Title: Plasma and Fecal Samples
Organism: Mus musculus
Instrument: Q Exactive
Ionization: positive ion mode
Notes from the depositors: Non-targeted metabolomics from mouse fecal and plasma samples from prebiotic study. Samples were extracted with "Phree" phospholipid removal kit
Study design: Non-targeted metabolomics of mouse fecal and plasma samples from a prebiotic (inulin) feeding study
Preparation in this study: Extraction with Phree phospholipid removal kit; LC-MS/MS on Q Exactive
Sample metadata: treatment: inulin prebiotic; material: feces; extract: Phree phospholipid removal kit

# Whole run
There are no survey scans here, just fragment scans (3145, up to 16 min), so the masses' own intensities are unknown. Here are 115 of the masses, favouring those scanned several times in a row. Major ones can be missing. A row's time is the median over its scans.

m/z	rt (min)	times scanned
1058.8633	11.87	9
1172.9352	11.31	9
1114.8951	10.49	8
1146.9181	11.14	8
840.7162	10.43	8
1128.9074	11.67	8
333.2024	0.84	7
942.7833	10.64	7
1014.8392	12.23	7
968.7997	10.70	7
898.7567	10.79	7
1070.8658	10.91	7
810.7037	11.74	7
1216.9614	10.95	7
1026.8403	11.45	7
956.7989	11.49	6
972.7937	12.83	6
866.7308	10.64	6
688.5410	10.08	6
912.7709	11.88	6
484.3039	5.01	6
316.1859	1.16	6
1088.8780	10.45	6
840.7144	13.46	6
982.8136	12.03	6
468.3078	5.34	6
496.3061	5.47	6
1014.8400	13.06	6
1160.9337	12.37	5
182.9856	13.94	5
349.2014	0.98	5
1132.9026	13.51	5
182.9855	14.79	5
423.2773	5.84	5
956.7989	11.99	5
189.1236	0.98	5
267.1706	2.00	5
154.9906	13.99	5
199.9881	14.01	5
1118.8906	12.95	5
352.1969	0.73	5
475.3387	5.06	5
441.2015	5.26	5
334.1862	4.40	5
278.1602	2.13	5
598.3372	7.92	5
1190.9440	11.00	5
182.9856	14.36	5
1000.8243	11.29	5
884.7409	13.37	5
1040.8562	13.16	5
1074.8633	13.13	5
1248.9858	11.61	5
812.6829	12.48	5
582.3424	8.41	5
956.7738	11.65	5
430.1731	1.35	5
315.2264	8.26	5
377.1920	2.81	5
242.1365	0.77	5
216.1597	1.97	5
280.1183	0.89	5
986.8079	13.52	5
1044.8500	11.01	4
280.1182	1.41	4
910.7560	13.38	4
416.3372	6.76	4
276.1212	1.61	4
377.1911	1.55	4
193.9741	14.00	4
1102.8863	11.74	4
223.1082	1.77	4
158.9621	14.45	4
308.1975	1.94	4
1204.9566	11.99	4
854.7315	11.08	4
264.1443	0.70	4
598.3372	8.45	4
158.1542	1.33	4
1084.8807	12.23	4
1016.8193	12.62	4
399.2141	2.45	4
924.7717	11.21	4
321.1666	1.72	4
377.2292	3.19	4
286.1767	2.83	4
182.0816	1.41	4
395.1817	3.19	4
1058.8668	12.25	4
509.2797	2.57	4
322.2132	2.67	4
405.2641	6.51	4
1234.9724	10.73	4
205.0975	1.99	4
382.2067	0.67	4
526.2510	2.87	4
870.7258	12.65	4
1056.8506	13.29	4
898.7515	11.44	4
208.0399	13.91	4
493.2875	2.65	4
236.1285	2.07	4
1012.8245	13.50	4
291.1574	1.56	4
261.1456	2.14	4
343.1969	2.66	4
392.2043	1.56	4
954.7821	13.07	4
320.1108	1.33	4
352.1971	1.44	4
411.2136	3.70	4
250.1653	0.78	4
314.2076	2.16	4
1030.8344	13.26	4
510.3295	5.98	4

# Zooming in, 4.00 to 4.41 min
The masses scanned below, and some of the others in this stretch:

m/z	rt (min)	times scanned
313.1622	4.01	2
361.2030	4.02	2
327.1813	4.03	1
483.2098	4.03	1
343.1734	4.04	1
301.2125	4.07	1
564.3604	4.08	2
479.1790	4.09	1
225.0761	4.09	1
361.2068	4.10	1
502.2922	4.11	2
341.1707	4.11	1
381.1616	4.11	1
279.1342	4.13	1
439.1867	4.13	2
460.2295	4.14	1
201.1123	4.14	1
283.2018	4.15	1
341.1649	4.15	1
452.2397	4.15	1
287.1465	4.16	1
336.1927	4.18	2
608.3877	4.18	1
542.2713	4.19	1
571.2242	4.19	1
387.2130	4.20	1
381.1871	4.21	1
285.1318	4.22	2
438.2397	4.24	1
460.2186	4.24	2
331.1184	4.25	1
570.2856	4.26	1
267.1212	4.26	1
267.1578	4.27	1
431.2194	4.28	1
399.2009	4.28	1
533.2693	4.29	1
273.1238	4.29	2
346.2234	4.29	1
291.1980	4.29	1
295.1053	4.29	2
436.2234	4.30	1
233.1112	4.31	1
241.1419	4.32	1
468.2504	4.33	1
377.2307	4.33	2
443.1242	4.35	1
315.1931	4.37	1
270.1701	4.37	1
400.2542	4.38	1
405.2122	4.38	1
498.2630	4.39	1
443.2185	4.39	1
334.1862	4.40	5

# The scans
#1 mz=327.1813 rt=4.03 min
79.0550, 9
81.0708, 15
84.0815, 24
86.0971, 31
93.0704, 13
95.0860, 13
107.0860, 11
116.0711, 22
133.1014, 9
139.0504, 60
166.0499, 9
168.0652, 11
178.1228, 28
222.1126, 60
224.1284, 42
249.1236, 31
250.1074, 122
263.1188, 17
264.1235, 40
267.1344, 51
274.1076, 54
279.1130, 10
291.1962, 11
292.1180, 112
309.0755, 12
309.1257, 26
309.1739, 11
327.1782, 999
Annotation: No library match. No formula scored well. Fragments with one fitting formula: 139.0504 C6H7N2O2+, 133.1014 C10H13+, 116.0711 C5H10NO2+, 107.0860 C8H11+, 95.0860 C7H11+, 93.0704 C7H9+, 86.0971 C5H12N+, 84.0815 C5H10N+, 81.0708 C6H9+, 79.0550 C6H7+. Commonly read as 86.0971 (leucine or isoleucine immonium), 84.0815 (lysine or pipecolate immonium), though other structures fit.

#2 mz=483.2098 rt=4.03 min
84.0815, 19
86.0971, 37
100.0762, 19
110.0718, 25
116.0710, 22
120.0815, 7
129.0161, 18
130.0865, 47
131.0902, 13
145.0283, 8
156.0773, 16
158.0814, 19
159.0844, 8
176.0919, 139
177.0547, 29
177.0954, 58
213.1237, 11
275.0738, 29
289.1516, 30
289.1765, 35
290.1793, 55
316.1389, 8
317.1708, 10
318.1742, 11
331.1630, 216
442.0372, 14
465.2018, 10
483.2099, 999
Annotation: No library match. No formula scored well. Fragments with one fitting formula: 158.0814 C7H12NO3+, 130.0865 C6H12NO2+, 116.0710 C5H10NO2+, 100.0762 C5H10NO+, 86.0971 C5H12N+, 84.0815 C5H10N+. Commonly read as 86.0971 (leucine or isoleucine immonium), though other structures fit.

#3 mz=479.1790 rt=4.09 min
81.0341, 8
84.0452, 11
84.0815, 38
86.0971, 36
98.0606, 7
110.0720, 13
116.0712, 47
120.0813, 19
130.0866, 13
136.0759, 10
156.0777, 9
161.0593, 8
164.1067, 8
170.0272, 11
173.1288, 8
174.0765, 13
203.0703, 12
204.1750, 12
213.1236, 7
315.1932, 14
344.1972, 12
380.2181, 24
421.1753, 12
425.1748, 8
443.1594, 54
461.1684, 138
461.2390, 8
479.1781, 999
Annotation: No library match. Ranked ion formulas (unconfirmed): C22H31N4O4S2+ 0.13. Neutral losses: H2O to 461.1684, 2 H2O to 443.1594. Fragments with one fitting formula: 173.1288 C8H17N2O2+, 130.0866 C6H12NO2+, 120.0813 C8H10N+, 116.0712 C5H10NO2+, 98.0606 C5H8NO+, 86.0971 C5H12N+, 84.0815 C5H10N+, 84.0452 C4H6NO+, 81.0341 C5H5O+. Commonly read as 86.0971 (leucine or isoleucine immonium), 84.0815 (lysine or pipecolate immonium), though other structures fit.

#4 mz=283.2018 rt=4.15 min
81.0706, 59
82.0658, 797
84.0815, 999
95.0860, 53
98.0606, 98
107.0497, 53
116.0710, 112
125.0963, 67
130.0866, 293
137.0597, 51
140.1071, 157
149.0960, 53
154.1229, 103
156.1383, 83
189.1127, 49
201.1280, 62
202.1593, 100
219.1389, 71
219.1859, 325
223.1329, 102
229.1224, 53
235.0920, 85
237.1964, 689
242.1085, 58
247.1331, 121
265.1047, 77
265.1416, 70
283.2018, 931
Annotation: Composition C15H27N2O3+; not identified further. A better scan would help confirm this.
Annotated peaks:
- 283.2018 C15H27N2O3+ (precursor)
- 237.1964 C14H25N2O+ (loss of CH2O2)
- 223.1329 C13H19O3+ (loss of C2H8N2)
- 219.1859 C14H23N2+ (loss of CH2O2 + H2O)
- 219.1389 C14H19O2+
- 202.1593 C14H20N+
- 201.1280 C14H17O+
- 156.1383 C9H18NO+
- 154.1229 C9H16NO+
- 149.0960 C10H13O+
- 140.1071 C8H14NO+
- 137.0597 C8H9O2+
- 130.0866 C6H12NO2+
- 125.0963 C8H13O+
- 116.0710 C5H10NO2+
- 107.0497 C7H7O+
- 98.0606 C5H8NO+
- 95.0860 C7H11+
- 84.0815 C5H10N+
- 82.0658 C5H8N+
- 81.0706 C6H9+

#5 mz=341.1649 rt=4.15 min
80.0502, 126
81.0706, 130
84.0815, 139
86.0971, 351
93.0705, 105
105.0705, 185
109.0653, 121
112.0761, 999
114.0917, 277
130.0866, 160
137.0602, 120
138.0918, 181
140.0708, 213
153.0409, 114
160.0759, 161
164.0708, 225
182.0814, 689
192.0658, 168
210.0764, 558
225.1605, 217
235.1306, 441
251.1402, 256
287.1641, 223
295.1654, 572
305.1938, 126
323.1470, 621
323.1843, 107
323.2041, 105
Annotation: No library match. No formula scored well. Fragments with one fitting formula: 138.0918 C8H12NO+, 130.0866 C6H12NO2+, 114.0917 C6H12NO+, 112.0761 C6H10NO+, 109.0653 C7H9O+, 105.0705 C8H9+, 93.0705 C7H9+, 86.0971 C5H12N+, 84.0815 C5H10N+, 81.0706 C6H9+, 80.0502 C5H6N+. Commonly read as 86.0971 (leucine or isoleucine immonium), though other structures fit.

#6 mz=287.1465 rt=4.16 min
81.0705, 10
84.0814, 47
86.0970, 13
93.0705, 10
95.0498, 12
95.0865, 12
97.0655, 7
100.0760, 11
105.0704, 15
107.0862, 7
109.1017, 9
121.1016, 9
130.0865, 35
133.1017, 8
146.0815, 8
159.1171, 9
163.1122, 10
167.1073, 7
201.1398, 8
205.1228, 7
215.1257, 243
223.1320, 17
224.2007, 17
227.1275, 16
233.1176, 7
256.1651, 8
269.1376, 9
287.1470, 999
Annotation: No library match. No formula scored well. Fragments with one fitting formula: 130.0865 C6H12NO2+, 105.0704 C8H9+, 95.0498 C6H7O+, 86.0970 C5H12N+, 84.0814 C5H10N+. Commonly read as 84.0814 (lysine or pipecolate immonium), though other structures fit.

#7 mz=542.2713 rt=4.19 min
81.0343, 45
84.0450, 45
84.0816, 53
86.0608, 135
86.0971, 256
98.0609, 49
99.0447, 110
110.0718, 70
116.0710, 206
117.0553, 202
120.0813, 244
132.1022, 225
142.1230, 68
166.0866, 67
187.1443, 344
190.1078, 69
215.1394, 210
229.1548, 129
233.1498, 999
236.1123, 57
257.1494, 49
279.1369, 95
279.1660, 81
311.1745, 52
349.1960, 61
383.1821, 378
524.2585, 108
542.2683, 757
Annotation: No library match. No formula scored well. Fragments with one fitting formula: 142.1230 C8H16NO+, 132.1022 C6H14NO2+, 120.0813 C8H10N+, 117.0553 C5H9O3+, 116.0710 C5H10NO2+, 99.0447 C5H7O2+, 86.0971 C5H12N+, 86.0608 C4H8NO+, 84.0816 C5H10N+. Commonly read as 120.0813 (phenylalanine immonium), 86.0971 (leucine or isoleucine immonium), though other structures fit.

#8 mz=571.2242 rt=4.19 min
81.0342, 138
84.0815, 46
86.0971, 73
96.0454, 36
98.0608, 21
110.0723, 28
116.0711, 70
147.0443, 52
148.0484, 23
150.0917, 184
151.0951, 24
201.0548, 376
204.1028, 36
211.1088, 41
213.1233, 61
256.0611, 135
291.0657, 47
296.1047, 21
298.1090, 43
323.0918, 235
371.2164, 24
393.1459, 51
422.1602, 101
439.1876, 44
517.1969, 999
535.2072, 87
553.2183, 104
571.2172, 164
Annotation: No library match. No formula scored well. Fragments with one fitting formula: 150.0917 C9H12NO+, 116.0711 C5H10NO2+, 86.0971 C5H12N+, 81.0342 C5H5O+.

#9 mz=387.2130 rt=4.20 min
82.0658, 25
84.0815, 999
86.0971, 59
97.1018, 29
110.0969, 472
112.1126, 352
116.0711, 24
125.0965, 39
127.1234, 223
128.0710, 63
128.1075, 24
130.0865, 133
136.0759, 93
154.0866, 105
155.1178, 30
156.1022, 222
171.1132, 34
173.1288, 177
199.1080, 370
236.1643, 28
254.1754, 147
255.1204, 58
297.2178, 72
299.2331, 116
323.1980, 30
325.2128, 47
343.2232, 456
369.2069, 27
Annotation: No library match. Ranked ion formulas (unconfirmed): C18H31N2O7+ 0.58. Top candidate: [M+H]+ of C18H30N2O7. Under C18H31N2O7+: assigned ions: 343.2232 C17H31N2O5+, 325.2128 C17H29N2O4+, 299.2331 C16H31N2O3+, 297.2178 C16H29N2O3+, 255.1204 C8H19N2O7+, 254.1754 C14H24NO3+, 199.1080 C9H15N2O3+, 173.1288 C8H17N2O2+, 156.1022 C8H14NO2+, 154.0866 C8H12NO2+, 136.0759 C8H10NO+, 130.0865 C6H12NO2+, 128.0710 C6H10NO2+, 127.1234 C7H15N2+, 112.1126 C7H14N+, 110.0969 C7H12N+, 86.0971 C5H12N+, 84.0815 C5H10N+. Neutral losses: CO2 to 343.2232.

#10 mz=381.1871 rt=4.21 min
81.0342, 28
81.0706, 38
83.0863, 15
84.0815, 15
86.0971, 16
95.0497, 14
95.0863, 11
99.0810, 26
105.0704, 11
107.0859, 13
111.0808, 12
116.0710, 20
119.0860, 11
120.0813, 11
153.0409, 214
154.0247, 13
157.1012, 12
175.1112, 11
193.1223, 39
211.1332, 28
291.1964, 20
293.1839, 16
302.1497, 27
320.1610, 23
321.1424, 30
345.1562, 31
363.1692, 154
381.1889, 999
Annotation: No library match. No formula scored well. Fragments with one fitting formula: 157.1012 C12H13+, 120.0813 C8H10N+, 119.0860 C9H11+, 116.0710 C5H10NO2+, 111.0808 C7H11O+, 107.0859 C8H11+, 105.0704 C8H9+, 99.0810 C6H11O+, 95.0863 C7H11+, 95.0497 C6H7O+, 86.0971 C5H12N+, 84.0815 C5H10N+, 83.0863 C6H11+, 81.0706 C6H9+, 81.0342 C5H5O+.

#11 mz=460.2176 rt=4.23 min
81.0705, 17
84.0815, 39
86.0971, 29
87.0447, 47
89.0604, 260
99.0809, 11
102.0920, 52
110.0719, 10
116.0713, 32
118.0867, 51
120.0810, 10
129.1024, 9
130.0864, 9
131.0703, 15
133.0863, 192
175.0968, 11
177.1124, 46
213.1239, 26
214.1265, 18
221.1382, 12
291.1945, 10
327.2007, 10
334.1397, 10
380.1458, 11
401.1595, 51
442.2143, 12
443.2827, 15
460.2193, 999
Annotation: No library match. Ranked ion formulas (unconfirmed): C21H34NO10+ 0.75. Under C21H34NO10+: assigned product ions: 221.1382 C10H21O5+, 177.1124 C8H17O4+, 175.0968 C8H15O4+, 133.0863 C6H13O3+, 131.0703 C6H11O3+, 99.0809 C6H11O+, 89.0604 C4H9O2+, 87.0447 C4H7O2+, 81.0705 C6H9+.

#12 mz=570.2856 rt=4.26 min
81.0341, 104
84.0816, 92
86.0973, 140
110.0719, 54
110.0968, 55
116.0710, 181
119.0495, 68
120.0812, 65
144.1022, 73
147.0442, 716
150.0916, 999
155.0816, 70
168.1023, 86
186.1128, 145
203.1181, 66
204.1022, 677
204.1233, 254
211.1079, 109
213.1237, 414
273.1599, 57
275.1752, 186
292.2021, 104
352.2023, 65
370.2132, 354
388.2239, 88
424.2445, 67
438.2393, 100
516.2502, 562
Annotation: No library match. Ranked ion formulas (unconfirmed): C27H44N3O8S+ 0.22. Fragments with one fitting formula: 150.0916 C9H12NO+, 144.1022 C7H14NO2+, 120.0812 C8H10N+, 116.0710 C5H10NO2+, 110.0968 C7H12N+, 86.0973 C5H12N+, 84.0816 C5H10N+, 81.0341 C5H5O+.

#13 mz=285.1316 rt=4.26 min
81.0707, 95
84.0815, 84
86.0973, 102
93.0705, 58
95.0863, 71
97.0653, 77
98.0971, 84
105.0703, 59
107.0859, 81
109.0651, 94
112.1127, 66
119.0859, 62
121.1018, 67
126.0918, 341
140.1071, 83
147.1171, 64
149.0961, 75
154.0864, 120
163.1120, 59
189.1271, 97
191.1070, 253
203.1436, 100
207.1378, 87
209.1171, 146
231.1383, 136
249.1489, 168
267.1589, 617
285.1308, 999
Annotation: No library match. No formula scored well. Fragments with one fitting formula: 147.1171 C11H15+, 126.0918 C7H12NO+, 121.1018 C9H13+, 119.0859 C9H11+, 112.1127 C7H14N+, 109.0651 C7H9O+, 107.0859 C8H11+, 105.0703 C8H9+, 98.0971 C6H12N+, 97.0653 C6H9O+, 95.0863 C7H11+, 93.0705 C7H9+, 86.0973 C5H12N+, 84.0815 C5H10N+, 81.0707 C6H9+. Commonly read as 86.0973 (leucine or isoleucine immonium), though other structures fit.

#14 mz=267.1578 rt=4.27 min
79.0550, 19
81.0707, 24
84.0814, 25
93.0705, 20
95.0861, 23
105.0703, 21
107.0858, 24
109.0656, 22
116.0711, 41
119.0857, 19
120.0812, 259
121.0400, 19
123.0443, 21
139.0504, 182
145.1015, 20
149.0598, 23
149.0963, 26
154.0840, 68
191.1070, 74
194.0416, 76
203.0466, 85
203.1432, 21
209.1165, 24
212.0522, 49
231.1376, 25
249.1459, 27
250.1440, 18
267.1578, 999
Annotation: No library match. No formula scored well. Fragments with one fitting formula: 149.0963 C10H13O+, 145.1015 C11H13+, 123.0443 C7H7O2+, 120.0812 C8H10N+, 119.0857 C9H11+, 116.0711 C5H10NO2+, 107.0858 C8H11+, 105.0703 C8H9+, 95.0861 C7H11+, 93.0705 C7H9+, 84.0814 C5H10N+, 81.0707 C6H9+. Commonly read as 120.0812 (phenylalanine immonium), though other structures fit.

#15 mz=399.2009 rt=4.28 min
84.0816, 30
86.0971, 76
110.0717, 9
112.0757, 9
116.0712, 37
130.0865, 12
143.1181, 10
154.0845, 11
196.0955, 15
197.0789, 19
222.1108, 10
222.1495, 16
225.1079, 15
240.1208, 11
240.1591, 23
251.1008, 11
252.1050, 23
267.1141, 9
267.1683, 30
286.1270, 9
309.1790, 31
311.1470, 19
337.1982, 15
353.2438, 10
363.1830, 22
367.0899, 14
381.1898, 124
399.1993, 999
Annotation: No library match. No formula scored well. Neutral losses: H2O to 381.1898. Fragments with one fitting formula: 143.1181 C7H15N2O+, 130.0865 C6H12NO2+, 116.0712 C5H10NO2+, 86.0971 C5H12N+, 84.0816 C5H10N+. Commonly read as 86.0971 (leucine or isoleucine immonium), 84.0816 (lysine or pipecolate immonium), though other structures fit.

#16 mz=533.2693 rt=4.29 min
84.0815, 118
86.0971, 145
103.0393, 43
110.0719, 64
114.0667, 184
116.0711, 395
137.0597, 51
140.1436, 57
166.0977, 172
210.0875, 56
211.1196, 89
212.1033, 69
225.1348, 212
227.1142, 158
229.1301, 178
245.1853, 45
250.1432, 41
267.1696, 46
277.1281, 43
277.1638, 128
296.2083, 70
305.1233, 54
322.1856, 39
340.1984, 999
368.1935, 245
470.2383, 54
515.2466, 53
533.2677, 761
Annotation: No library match. No formula scored well. Fragments with one fitting formula: 166.0977 C8H12N3O+, 140.1436 C9H18N+, 116.0711 C5H10NO2+, 86.0971 C5H12N+, 84.0815 C5H10N+.

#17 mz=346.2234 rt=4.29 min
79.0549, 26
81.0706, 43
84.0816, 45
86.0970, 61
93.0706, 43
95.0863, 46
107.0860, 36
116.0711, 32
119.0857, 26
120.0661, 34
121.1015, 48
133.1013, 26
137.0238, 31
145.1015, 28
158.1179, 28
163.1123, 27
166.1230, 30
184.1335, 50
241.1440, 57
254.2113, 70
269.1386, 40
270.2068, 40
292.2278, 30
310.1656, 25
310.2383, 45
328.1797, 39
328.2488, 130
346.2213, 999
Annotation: Ion formula probably C17H32NO6+. A better scan would help confirm this.
Annotated peaks:
- 346.2213 C17H32NO6+ (precursor)
- 270.2068 C15H28NO3+ (loss of C2H4O3)
- 269.1386 C14H21O5+
- 254.2113 C15H28NO2+ (loss of C2H4O4)
- 241.1440 C13H21O4+
- 184.1335 C10H18NO2+
- 166.1230 C10H16NO+
- 163.1123 C11H15O+
- 158.1179 C8H16NO2+
- 145.1015 C11H13+
- 137.0238 C7H5O3+
- 133.1013 C10H13+
- 121.1015 C9H13+
- 120.0661 C4H10NO3+
- 119.0857 C9H11+
- 116.0711 C5H10NO2+
- 107.0860 C8H11+
- 95.0863 C7H11+
- 93.0706 C7H9+
- 86.0970 C5H12N+
- 84.0816 C5H10N+
- 81.0706 C6H9+
- 79.0549 C6H7+

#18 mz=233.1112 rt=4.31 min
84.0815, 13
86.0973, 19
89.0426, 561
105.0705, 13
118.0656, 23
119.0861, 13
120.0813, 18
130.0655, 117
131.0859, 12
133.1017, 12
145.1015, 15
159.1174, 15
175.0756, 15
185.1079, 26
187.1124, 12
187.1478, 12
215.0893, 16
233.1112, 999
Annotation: Ion formula probably C13H17N2S+.
Annotated peaks:
- 233.1112 C13H17N2S+ (precursor)
- 185.1079 C12H13N2+ (loss of CH4S)
- 130.0655 C9H8N+
- 118.0656 C8H8N+
- 89.0426 C4H9S+
Structure candidates for C13H18N2OS [M+H-H2O]+, most likely first:
- 3-(4-aminophenyl)-N-(3-methylsulfanylpropyl)prop-2-enamide, CSCCCNC(=O)C=Cc1ccc(N)cc1, p=0.15
- CSCCCNC(=O)C1Cc2ccccc2N1, p=0.08
- not listed, p=0.77

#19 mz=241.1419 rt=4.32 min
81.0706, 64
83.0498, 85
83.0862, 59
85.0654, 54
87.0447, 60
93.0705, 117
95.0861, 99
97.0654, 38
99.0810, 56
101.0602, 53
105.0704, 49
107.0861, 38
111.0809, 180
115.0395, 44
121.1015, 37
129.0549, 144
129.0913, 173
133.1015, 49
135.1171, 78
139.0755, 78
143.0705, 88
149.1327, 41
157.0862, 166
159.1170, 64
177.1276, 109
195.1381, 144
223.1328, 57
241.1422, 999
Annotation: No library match. No formula scored well. Neutral losses: H2O to 223.1328. Fragments with one fitting formula: 157.0862 C8H13O3+, 149.1327 C11H17+, 143.0705 C7H11O3+, 135.1171 C10H15+, 133.1015 C10H13+, 129.0913 C7H13O2+, 129.0549 C6H9O3+, 121.1015 C9H13+, 115.0395 C5H7O3+, 111.0809 C7H11O+, 101.0602 C5H9O2+, 99.0810 C6H11O+, 87.0447 C4H7O2+, 85.0654 C5H9O+, 83.0862 C6H11+.

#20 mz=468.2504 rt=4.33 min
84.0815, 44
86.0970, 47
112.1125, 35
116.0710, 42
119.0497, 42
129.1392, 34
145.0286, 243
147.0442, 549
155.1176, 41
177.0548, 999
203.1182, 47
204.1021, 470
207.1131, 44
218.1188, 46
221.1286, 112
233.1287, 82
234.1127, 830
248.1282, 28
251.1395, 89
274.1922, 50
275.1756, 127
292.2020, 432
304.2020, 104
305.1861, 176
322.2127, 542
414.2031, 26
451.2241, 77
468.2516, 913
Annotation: [M+H]+ of C26H33N3O5; a weak lead is COc1cc(C=CC(=O)NCCCCN(CCCN)C(=O)C=Cc2ccc(O)cc2)ccc1O or something close to it. Class: Cinnamic acids and derivatives.
Annotated peaks:
- 468.2516 C26H34N3O5+ (precursor)
- 451.2241 C26H31N2O5+ (loss of NH3)
- 322.2127 C17H28N3O3+
- 305.1861 C17H25N2O3+
- 304.2020 C17H26N3O2+
- 292.2020 C16H26N3O2+
- 275.1756 C16H23N2O2+
- 274.1922 C16H24N3O+
- 251.1395 C13H19N2O3+
- 234.1127 C13H16NO3+
- 233.1287 C13H17N2O2+
- 221.1286 C12H17N2O2+
- 218.1188 C13H16NO2+
- 207.1131 C11H15N2O2+
- 204.1021 C12H14NO2+
- 203.1182 C12H15N2O+
- 177.0548 C10H9O3+
- 155.1176 C8H15N2O+
- 147.0442 C9H7O2+
- 145.0286 C9H5O2+
- 119.0497 C8H7O+
- 116.0710 C5H10NO2+
- 86.0970 C5H12N+
- 84.0815 C5H10N+
Structure candidates for C26H33N3O5 [M+H]+, most likely first:
- COc1cc(C=CC(=O)NCCCCN(CCCN)C(=O)C=Cc2ccc(O)cc2)ccc1O, p=0.12
- COc1cc(C=CC(=O)NCCCCNCCCNC(=O)C=Cc2ccc(O)cc2)ccc1O, p=0.11
- COc1cc(C=CC(=O)N(CCCCN)CCCNC(=O)C=Cc2ccc(O)cc2)ccc1O, p=0.10
- COc1cc(C=CC(=O)NCCCNCCCCNC(=O)C=Cc2ccc(O)cc2)ccc1O, p=0.05
- not listed, p=0.62

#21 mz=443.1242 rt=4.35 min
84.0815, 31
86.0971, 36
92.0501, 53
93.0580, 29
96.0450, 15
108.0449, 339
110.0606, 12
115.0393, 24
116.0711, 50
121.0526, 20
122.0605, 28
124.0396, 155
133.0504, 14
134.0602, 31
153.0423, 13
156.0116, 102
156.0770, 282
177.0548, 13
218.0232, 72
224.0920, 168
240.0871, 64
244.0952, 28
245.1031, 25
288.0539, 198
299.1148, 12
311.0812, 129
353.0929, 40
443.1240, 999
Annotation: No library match. Ranked ion formulas (unconfirmed): C17H23N4O8S+ 0.25. Neutral losses: C5H8O4 to 311.0812. Fragments with one fitting formula: 156.0770 C6H10N3O2+, 124.0396 C6H6NO2+, 122.0605 C7H8NO+, 116.0711 C5H10NO2+, 115.0393 C5H7O3+, 108.0449 C6H6NO+, 92.0501 C6H6N+, 86.0971 C5H12N+, 84.0815 C5H10N+.

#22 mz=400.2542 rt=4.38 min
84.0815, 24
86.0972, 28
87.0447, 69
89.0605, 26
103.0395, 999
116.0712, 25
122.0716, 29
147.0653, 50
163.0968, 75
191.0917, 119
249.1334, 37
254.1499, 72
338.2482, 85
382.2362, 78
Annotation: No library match. Ranked ion formulas (unconfirmed): C17H38NO9+ 0.53. Under C17H38NO9+: peaks explained: 191.0917 C8H15O5+, 163.0968 C7H15O4+, 147.0653 C6H11O4+, 103.0395 C4H7O3+, 87.0447 C4H7O2+.

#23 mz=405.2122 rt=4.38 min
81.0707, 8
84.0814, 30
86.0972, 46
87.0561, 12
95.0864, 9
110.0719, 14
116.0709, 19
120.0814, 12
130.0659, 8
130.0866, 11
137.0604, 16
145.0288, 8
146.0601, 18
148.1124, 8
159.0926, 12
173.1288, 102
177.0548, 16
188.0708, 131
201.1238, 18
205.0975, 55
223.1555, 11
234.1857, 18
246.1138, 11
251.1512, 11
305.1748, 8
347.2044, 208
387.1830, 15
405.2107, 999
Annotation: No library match. No formula scored well. Fragments with one fitting formula: 159.0926 C10H11N2+, 130.0866 C6H12NO2+, 120.0814 C8H10N+, 116.0709 C5H10NO2+, 87.0561 C3H7N2O+, 86.0972 C5H12N+, 84.0814 C5H10N+. Commonly read as 86.0972 (leucine or isoleucine immonium), though other structures fit.

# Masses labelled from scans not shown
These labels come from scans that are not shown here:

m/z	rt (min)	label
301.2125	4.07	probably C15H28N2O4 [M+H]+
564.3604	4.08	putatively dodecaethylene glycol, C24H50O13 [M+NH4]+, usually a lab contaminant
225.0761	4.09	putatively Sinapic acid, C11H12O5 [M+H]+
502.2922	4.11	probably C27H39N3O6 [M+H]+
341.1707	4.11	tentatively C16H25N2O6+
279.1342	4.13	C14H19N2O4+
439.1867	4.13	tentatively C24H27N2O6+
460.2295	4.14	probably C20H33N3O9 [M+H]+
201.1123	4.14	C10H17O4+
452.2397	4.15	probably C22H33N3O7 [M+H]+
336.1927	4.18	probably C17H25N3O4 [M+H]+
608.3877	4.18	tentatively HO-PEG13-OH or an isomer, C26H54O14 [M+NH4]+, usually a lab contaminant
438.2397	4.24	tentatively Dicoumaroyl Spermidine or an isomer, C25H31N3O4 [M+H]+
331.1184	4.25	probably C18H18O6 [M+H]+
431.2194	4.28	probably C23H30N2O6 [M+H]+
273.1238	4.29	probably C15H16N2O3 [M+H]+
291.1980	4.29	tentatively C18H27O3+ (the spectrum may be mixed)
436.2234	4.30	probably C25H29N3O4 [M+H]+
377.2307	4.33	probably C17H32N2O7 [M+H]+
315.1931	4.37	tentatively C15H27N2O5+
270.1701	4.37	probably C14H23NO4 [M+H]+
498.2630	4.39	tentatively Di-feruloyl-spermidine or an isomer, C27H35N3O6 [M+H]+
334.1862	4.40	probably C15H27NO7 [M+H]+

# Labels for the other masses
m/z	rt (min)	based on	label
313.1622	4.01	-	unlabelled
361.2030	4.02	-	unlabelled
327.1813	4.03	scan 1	unlabelled
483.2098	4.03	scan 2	unlabelled
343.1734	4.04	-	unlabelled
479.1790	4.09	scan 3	unlabelled
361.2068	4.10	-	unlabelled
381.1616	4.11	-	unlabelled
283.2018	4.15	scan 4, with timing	probably [M+H-H2O]+ of the molecule that gives 301.2125 (C15H28N2O4)
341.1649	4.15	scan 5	unlabelled
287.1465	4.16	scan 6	unlabelled
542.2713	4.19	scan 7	unlabelled
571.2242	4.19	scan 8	unlabelled
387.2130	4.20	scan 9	unlabelled
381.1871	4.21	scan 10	unlabelled
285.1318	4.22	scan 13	unlabelled
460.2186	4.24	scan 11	unlabelled
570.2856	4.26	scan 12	unlabelled
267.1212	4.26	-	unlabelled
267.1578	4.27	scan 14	unlabelled
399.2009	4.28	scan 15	unlabelled
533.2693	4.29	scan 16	unlabelled
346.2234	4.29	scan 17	tentatively C17H32NO6+
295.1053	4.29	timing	probably [M+Na]+ of the molecule that gives 273.1238 (C15H16N2O3)
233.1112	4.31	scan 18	tentatively C13H17N2S+
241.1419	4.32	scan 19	unlabelled
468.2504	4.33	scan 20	tentatively COc1cc(C=CC(=O)NCCCCN(CCCN)C(=O)C=Cc2ccc(O)cc2)ccc1O or an isomer, C26H33N3O5 [M+H]+
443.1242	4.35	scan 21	unlabelled
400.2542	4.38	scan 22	unlabelled
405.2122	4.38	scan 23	unlabelled
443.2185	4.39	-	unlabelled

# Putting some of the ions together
- At 4.07 min, 2 masses probably come from one molecule, C15H28N2O4: 301.2125 [M+H]+ and 283.2018 [M+H-H2O]+.
- At 4.29 min, 2 masses probably come from one molecule, C15H16N2O3: 273.1238 [M+H]+ and 295.1053 [M+Na]+.